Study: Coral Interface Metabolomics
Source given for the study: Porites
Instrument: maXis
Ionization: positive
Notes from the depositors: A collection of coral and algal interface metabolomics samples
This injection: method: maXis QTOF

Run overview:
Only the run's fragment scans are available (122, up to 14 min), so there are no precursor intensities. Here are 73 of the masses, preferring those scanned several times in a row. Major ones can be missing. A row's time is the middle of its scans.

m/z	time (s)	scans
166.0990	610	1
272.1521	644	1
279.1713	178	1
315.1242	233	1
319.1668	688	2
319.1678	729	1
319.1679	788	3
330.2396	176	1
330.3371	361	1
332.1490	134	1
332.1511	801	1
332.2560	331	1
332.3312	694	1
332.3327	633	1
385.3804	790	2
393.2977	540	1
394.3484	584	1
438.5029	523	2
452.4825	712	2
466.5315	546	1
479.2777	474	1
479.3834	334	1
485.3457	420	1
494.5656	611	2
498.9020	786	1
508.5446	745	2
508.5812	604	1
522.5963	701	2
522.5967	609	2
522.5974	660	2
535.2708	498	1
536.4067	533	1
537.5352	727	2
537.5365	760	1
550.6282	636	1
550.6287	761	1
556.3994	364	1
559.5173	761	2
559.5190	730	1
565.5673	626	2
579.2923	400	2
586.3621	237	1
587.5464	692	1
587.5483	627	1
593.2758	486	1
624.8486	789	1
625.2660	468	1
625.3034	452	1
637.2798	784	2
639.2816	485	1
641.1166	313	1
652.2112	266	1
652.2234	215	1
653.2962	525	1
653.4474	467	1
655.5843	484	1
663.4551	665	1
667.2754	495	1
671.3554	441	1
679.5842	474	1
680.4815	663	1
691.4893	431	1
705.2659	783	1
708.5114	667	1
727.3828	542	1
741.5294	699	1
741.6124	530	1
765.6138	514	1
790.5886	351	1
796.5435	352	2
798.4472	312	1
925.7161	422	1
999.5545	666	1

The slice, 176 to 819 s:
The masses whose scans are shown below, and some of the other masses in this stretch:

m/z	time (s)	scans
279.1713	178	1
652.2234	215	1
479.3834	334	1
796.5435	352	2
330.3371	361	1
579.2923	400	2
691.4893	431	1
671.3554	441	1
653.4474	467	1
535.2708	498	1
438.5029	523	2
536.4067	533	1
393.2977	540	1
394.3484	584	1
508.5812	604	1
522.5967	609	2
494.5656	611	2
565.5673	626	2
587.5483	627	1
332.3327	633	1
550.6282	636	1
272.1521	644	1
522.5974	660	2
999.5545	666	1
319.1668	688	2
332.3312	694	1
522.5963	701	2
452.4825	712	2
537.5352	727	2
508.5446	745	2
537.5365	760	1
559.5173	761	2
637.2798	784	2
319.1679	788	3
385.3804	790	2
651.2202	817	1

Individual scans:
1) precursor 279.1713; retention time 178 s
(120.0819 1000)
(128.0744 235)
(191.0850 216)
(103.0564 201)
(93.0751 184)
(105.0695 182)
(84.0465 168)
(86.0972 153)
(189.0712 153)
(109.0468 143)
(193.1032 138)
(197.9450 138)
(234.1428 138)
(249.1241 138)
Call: By mass alone: 105.0695 C8H9+, 86.0972 C5H12N+. Commonly read as 86.0972 (leucine or isoleucine immonium), though other structures fit. Formula: undetermined. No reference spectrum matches.

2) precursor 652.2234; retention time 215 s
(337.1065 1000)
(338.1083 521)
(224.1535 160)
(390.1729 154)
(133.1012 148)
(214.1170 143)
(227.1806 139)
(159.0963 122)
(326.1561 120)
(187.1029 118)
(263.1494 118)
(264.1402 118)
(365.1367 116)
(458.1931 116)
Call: By mass alone: 133.1012 C10H13+. Formula: undetermined. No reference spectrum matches.

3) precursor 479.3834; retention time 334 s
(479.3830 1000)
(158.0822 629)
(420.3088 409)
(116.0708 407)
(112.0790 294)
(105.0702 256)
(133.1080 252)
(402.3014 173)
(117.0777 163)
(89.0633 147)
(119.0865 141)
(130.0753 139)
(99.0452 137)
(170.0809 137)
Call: Losses from the precursor: C3H9N to 420.3088. By mass alone: 116.0708 C5H10NO2+, 105.0702 C8H9+. Formula: undetermined. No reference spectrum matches.

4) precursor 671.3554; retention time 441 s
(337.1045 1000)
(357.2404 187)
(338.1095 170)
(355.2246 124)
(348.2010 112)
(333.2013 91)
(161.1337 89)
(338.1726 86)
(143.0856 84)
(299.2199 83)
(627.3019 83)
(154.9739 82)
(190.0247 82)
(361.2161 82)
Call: By mass alone: 143.0856 C11H11+. Formula: undetermined. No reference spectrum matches.

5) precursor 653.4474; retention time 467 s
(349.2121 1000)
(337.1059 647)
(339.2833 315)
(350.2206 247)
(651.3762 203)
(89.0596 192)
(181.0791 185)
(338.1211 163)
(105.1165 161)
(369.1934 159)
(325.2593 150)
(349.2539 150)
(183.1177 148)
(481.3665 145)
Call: By mass alone: 89.0596 C4H9O2+. Commonly read as 89.0596 (polyethylene glycol unit), though other structures fit. Formula: undetermined. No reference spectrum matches.

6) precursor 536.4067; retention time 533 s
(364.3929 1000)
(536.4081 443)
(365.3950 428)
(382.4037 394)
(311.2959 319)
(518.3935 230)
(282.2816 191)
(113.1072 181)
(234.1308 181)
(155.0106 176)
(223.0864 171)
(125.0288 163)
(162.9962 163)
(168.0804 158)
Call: By mass alone: 113.1072 C6H13N2+. Formula: undetermined. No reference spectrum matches.

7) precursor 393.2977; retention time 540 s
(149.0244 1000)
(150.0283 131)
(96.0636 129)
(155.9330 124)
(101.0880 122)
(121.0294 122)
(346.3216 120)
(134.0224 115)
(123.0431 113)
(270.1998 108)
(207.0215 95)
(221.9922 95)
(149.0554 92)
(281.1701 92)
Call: Ion formula probably C22H42NaO4+. This spectrum alone may not be enough to confirm it.

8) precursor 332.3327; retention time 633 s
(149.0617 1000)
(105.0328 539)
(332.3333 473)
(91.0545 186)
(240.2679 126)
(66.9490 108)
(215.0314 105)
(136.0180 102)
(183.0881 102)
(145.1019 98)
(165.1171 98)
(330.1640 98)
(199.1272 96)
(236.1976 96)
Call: By mass alone: 91.0545 C7H7+. Commonly read as 91.0545 (benzyl or tropylium), though other structures fit. Formula: undetermined. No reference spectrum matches.

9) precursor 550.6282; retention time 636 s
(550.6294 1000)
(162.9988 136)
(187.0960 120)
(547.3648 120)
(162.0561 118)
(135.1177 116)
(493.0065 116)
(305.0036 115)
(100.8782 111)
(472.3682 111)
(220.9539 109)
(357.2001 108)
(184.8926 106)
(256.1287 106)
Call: Ion formula probably C38H80N+. Some main peaks are unassigned, so the spectrum may be mixed.

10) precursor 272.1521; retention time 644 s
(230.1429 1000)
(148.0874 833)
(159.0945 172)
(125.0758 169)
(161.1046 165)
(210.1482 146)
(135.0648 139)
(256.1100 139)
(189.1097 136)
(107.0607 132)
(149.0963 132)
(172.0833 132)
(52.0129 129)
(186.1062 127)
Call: Losses from the precursor: C2H2O to 230.1429. By mass alone: 149.0963 C10H13O+, 107.0607 C6H7N2+. Formula: undetermined. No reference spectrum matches.

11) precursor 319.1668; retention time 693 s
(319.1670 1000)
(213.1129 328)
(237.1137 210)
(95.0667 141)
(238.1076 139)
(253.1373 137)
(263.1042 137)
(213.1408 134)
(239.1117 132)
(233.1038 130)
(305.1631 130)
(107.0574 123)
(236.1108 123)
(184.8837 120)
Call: Losses from the precursor: C4H8 to 263.1042. Formula: undetermined. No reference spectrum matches.

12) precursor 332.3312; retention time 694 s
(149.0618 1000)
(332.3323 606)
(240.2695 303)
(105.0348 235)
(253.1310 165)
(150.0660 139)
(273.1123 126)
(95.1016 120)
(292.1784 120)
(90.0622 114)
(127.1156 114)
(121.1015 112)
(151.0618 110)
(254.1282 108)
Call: Ion formula probably C23H42N+. Some main peaks are unassigned, so the spectrum may be mixed.

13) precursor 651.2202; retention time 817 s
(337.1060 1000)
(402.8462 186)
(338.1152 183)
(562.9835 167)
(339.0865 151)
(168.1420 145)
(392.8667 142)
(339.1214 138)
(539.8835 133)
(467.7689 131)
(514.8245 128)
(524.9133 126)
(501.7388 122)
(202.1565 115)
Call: Ion formula probably C36H36NaO10+. Some main peaks are unassigned, so the spectrum may be mixed.

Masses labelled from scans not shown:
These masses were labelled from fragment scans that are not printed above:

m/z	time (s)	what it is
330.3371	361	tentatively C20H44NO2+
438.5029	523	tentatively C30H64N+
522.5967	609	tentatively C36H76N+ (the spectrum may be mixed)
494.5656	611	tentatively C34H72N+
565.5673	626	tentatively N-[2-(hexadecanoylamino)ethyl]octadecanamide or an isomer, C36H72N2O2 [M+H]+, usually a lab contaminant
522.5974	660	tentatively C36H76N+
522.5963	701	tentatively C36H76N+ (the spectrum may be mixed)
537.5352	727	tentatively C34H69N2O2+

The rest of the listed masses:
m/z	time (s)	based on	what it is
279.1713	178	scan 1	no label
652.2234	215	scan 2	no label
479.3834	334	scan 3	no label
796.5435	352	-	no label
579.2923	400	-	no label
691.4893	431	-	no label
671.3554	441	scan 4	no label
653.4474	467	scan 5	no label
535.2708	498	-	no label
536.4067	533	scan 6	no label
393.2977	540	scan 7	tentatively C22H42NaO4+
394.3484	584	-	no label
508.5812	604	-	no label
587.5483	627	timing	probably [M+Na]+ of the molecule that gives 565.5673 (tentatively N-[2-(hexadecanoylamino)ethyl]octadecanamide or an isomer), usually a lab contaminant
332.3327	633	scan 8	no label
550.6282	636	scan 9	tentatively C38H80N+ (the spectrum may be mixed)
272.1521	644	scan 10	no label
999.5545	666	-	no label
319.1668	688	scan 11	no label
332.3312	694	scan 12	tentatively C23H42N+ (the spectrum may be mixed)
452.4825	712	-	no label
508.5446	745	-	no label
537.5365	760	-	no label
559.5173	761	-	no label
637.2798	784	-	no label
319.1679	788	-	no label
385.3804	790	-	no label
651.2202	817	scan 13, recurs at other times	tentatively C36H36NaO10+ (the spectrum may be mixed) (perhaps background, or a peak's tail)

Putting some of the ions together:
- At 626 s, 2 masses probably come from one molecule, tentatively N-[2-(hexadecanoylamino)ethyl]octadecanamide or an isomer (C36H72N2O2), usually a lab contaminant: 565.5673 [M+H]+ and 587.5483 [M+Na]+.